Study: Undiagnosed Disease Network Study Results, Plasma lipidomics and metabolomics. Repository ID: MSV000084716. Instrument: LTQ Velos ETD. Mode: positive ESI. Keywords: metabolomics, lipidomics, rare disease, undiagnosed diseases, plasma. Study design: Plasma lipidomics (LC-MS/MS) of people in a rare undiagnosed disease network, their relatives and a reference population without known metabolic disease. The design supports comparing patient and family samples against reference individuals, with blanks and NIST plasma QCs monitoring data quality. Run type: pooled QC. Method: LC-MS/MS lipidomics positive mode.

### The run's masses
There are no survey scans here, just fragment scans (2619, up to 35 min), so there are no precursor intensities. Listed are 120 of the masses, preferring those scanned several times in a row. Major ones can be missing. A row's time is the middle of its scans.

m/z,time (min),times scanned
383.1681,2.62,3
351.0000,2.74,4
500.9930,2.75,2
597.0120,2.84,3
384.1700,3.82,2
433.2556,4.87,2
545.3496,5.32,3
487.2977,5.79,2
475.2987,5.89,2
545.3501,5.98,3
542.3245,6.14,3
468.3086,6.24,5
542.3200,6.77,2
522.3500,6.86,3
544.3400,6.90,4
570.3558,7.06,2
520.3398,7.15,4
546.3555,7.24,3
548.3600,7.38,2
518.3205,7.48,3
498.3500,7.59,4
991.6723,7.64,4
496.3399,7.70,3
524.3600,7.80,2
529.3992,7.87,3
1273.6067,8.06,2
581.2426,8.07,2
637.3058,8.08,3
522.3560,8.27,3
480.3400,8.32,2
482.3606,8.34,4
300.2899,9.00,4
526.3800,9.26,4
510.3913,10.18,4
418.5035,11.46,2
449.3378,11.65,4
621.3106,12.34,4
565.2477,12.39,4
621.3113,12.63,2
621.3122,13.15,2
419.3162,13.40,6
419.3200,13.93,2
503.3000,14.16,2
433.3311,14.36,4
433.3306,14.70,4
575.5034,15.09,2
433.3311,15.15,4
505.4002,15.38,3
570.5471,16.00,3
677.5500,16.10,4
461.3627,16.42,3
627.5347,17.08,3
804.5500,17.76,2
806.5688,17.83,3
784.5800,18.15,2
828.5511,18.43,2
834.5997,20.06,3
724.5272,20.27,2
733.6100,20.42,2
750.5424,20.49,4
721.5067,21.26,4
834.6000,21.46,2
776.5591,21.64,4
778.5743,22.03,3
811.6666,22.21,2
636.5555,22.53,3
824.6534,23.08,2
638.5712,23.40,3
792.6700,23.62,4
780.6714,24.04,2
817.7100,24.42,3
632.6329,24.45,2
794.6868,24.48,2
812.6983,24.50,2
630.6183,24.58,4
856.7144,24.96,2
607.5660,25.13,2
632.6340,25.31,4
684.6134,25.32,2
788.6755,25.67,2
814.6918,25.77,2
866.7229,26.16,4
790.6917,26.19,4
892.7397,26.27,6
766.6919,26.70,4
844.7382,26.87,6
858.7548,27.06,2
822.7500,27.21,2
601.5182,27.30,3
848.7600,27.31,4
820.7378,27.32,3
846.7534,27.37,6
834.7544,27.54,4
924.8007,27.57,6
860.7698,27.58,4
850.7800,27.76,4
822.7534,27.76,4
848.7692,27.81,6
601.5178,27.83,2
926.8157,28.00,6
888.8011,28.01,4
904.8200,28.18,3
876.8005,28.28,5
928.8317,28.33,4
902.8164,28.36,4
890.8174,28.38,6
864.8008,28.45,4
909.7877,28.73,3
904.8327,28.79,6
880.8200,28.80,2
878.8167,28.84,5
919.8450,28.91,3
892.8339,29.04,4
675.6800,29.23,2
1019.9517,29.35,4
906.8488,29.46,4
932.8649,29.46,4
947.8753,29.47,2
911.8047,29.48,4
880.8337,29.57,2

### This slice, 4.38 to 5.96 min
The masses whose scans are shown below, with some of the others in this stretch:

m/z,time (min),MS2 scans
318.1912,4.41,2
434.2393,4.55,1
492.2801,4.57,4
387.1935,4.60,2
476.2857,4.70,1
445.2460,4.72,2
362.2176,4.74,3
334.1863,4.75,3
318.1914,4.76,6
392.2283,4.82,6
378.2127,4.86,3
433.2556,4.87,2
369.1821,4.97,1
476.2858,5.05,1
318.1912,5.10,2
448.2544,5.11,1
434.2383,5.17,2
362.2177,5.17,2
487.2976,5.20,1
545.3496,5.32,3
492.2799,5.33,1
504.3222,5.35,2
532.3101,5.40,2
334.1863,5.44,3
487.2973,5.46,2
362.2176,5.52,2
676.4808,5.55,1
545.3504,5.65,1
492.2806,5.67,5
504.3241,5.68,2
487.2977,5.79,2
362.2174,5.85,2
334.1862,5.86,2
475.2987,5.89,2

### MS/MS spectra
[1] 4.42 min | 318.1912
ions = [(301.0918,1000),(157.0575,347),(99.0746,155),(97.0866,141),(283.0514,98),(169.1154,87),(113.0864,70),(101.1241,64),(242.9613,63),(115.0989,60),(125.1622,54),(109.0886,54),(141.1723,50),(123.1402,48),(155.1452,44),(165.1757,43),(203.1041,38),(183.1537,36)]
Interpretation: The ion is C15H28NO6+. A better scan would help confirm this. Some main peaks are unassigned, so the spectrum may be mixed.

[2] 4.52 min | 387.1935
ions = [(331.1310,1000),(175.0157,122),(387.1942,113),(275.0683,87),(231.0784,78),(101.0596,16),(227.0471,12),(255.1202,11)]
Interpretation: Neutral losses: C4H8 to 331.1310. Candidate ion formulas, none certain: C19H32O6P+, score 0.44. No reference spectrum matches.

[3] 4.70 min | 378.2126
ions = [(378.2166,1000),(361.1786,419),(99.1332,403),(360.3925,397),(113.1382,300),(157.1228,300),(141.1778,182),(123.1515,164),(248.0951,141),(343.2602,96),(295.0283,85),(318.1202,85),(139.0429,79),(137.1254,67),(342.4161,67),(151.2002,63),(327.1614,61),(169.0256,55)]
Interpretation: Low-mass fragments fit 157.1228 C9H17O2+. Formula: undetermined. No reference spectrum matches.

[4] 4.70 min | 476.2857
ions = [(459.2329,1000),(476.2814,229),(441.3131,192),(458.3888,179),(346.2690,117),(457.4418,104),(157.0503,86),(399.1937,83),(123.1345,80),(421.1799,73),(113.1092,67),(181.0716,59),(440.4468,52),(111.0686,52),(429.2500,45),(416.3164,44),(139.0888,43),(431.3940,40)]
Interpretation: Tentative composition C23H42NO9+. A better scan would help confirm this. Some main peaks are unassigned, so the spectrum may be mixed.

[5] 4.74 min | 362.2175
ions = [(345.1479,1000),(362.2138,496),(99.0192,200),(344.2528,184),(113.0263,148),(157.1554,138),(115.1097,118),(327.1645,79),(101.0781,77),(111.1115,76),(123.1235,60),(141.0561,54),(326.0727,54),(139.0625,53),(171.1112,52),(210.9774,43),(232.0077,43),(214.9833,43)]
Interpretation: The ion is C17H32NO7+. A better scan would help confirm this. Some main peaks are unassigned, so the spectrum may be mixed.

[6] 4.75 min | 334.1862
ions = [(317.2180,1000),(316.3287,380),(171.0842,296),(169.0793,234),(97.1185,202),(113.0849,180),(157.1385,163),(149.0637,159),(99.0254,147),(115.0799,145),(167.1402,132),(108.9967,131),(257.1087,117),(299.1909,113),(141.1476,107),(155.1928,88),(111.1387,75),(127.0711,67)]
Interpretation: The ion is C15H28NO7+. A better scan would help confirm this. Some main peaks are unassigned, so the spectrum may be mixed.

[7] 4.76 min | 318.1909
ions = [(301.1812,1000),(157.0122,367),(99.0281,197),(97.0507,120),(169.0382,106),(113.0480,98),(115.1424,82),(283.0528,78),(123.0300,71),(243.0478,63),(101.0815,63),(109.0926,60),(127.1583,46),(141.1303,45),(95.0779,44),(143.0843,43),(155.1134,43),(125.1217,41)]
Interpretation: The ion is C15H28NO6+. A better scan would help confirm this.

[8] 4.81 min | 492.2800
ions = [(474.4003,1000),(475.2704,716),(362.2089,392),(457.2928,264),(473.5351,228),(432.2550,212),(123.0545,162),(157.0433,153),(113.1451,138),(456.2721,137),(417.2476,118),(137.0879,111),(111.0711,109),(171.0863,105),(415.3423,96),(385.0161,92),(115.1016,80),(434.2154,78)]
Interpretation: Neutral losses: C2H5NO2 to 417.2476. The ion is C23H42NO10+. A better scan would help confirm this.

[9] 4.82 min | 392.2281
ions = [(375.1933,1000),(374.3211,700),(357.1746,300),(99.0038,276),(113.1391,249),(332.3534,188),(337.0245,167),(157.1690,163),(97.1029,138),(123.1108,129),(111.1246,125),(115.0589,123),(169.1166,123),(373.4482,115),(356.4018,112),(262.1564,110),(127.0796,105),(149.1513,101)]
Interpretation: Tentative composition C18H34NO8+. A better scan would help confirm this.

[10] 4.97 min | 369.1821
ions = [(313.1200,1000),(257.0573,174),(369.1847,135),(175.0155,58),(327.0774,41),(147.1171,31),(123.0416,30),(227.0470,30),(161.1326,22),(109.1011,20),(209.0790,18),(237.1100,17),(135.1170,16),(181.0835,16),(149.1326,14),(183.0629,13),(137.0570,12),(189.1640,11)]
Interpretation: Neutral losses: C4H8 to 313.1200. Tentative composition C21H25N2O4+. A better scan would help confirm this.

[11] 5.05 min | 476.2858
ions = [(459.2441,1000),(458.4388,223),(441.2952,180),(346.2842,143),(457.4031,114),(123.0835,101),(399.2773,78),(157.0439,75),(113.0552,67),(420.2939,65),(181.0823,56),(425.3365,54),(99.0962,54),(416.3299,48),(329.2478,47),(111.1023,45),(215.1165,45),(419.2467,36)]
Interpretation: Tentative composition C23H42NO9+. A better scan would help confirm this.

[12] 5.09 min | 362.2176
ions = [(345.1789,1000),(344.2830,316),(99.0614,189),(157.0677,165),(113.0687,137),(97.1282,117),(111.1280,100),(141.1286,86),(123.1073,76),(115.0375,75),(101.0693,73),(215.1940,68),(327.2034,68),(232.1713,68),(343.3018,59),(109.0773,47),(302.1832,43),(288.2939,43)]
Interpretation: The ion is C17H32NO7+. A better scan would help confirm this.

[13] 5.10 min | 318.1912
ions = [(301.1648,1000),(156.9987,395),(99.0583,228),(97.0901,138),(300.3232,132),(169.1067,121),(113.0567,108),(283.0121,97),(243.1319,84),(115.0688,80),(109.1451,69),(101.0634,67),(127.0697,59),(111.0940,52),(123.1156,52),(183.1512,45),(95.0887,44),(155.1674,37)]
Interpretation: Neutral losses: NH3 to 301.1648. Tentative composition C15H28NO6+. A better scan would help confirm this.

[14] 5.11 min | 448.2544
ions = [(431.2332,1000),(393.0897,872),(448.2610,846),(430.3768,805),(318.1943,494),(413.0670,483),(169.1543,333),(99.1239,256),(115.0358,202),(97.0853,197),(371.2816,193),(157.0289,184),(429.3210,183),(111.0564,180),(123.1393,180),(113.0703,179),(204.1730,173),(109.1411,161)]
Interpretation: Low-mass fragments fit 113.0703 C5H9N2O+. Formula: undetermined. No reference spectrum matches.

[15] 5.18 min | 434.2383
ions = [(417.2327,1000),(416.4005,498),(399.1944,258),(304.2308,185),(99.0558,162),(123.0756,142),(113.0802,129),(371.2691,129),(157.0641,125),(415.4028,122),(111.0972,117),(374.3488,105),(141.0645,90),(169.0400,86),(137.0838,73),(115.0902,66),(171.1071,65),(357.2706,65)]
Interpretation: Tentative composition C20H36NO9+. A better scan would help confirm this.

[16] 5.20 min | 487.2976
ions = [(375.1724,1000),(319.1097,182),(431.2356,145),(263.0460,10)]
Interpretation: Neutral losses: C4H8 to 431.2356. [M+H]+ of C29H43O4P; best candidate, uncertain: CC(C)(C)c1cc2c(c(C(C)(C)C)c1)OP(=O)(O)Oc1c(cc(C(C)(C)C)cc1C(C)(C)C)C2. Estimated probability 0.54.
Structure candidates for C29H43O4P [M+H]+, most likely first:
CC(C)(C)c1cc2c(c(C(C)(C)C)c1)OP(=O)(O)Oc1c(cc(C(C)(C)C)cc1C(C)(C)C)C2 (54%)
CC(C)(C)c1ccc2c(C(C)(C)C)c1Cc1c(C(C)(C)C)ccc(c1C(C)(C)C)OP(=O)(O)O2 (4%)
COP1(=O)Oc2c(cc(C(C)(C)C)cc2C(C)(C)C)-c2cc(C(C)(C)C)cc(C(C)(C)C)c2O1 (4%)
CC(C)(C)c1cc2c(c(C(C)(C)C)c1)Cc1c(cc(C(C)(C)C)cc1C(C)(C)C)OP(=O)(O)O2 (4%)
other (34%)

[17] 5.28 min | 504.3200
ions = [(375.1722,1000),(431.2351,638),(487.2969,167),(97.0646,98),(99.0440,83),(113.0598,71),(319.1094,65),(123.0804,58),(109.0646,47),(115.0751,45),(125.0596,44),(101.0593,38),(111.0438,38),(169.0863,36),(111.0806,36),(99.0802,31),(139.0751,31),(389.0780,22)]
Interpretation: Low-mass fragments fit 123.0804 C8H11O+, 113.0598 C6H9O2+, 99.0440 C5H7O2+. Candidate ion formulas, none certain: C31H42N3O3+, score 0.25. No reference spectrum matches.

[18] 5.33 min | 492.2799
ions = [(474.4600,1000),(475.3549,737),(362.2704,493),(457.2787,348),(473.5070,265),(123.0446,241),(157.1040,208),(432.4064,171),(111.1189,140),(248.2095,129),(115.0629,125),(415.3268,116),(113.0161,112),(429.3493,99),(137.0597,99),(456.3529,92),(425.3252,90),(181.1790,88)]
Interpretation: The ion is C23H42NO10+. A better scan would help confirm this.

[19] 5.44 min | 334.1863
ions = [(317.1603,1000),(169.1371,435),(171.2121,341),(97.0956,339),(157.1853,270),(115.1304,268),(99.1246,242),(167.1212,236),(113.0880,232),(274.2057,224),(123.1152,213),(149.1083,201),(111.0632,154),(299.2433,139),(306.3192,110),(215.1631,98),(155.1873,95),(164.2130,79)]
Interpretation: Neutral losses: NH3 to 317.1603. The ion is C15H28NO7+. A better scan would help confirm this.

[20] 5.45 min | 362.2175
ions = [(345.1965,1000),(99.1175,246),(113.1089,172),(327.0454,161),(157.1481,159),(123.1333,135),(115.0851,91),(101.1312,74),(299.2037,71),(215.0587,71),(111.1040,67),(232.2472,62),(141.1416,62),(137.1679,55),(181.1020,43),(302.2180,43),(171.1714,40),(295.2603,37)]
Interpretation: The ion is C17H32NO7+. A better scan would help confirm this.

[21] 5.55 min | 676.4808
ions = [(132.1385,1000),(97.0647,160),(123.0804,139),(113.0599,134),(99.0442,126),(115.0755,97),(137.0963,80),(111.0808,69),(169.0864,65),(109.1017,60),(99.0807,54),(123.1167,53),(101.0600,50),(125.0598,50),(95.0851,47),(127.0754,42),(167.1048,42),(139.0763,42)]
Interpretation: Low-mass fragments fit 132.1385 C7H18NO+, 123.0804 C8H11O+, 113.0599 C6H9O2+, 99.0442 C5H7O2+, 97.0647 C6H9O+. Candidate ion formulas, none certain: C39H66NO8+, score 0.17. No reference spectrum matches.

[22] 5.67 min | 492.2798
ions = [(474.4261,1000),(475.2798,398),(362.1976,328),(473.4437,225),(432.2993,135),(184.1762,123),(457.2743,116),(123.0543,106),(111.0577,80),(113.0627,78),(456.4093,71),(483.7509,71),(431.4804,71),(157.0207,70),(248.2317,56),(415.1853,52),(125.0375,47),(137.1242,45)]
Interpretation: The ion is C23H42NO10+. A better scan would help confirm this.

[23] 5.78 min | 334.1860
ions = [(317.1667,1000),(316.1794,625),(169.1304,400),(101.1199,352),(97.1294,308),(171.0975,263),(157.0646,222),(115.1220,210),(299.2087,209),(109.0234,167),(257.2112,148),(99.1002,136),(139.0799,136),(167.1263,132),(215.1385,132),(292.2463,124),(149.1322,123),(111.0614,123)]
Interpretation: Tentative composition C15H28NO7+. A better scan would help confirm this.

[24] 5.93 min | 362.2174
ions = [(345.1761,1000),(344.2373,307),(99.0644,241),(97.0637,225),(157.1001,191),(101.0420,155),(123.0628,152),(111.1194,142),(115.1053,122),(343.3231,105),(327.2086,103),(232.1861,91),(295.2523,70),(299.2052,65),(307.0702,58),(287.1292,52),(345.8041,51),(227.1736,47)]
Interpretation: The ion is C17H32NO7+. A better scan would help confirm this.

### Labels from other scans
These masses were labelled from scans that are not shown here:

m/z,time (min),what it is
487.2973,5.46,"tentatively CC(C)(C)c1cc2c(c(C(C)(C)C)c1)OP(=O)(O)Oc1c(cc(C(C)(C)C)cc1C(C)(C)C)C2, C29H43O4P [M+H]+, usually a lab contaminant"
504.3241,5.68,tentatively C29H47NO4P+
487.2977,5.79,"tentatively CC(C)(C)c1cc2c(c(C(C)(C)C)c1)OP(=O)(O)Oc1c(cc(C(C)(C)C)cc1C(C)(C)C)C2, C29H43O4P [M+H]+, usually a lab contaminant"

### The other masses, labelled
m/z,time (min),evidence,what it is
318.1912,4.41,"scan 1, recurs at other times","probably C15H28NO6+ (the spectrum may be mixed) (perhaps background, or a peak's tail)"
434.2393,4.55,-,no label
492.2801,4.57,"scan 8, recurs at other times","probably C23H42NO10+ (perhaps background, or a peak's tail)"
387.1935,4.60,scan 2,no label
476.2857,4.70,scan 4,tentatively C23H42NO9+ (the spectrum may be mixed)
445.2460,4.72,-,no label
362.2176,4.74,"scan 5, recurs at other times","probably C17H32NO7+ (the spectrum may be mixed) (perhaps background, or a peak's tail)"
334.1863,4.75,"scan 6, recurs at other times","probably C15H28NO7+ (the spectrum may be mixed) (perhaps background, or a peak's tail)"
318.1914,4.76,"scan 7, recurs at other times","probably C15H28NO6+ (perhaps background, or a peak's tail)"
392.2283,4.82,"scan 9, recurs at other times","tentatively C18H34NO8+ (perhaps background, or a peak's tail)"
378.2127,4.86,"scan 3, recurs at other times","no label (perhaps background, or a peak's tail)"
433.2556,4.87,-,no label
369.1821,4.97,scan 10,tentatively C21H25N2O4+
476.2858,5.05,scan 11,tentatively C23H42NO9+
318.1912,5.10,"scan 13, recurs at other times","tentatively C15H28NO6+ (perhaps background, or a peak's tail)"
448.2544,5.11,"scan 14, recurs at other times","no label (perhaps background, or a peak's tail)"
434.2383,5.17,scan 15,tentatively C20H36NO9+
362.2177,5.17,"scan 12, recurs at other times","probably C17H32NO7+ (perhaps background, or a peak's tail)"
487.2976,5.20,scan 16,"tentatively CC(C)(C)c1cc2c(c(C(C)(C)C)c1)OP(=O)(O)Oc1c(cc(C(C)(C)C)cc1C(C)(C)C)C2, C29H43O4P [M+H]+, usually a lab contaminant"
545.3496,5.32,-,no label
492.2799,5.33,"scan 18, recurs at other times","probably C23H42NO10+ (perhaps background, or a peak's tail)"
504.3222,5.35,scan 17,no label
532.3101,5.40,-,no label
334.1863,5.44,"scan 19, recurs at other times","probably C15H28NO7+ (perhaps background, or a peak's tail)"
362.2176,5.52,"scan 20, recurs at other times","probably C17H32NO7+ (perhaps background, or a peak's tail)"
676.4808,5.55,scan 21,no label
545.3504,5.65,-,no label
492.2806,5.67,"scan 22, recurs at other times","probably C23H42NO10+ (perhaps background, or a peak's tail)"
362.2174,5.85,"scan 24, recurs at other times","probably C17H32NO7+ (perhaps background, or a peak's tail)"
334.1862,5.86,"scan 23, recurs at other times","tentatively C15H28NO7+ (perhaps background, or a peak's tail)"
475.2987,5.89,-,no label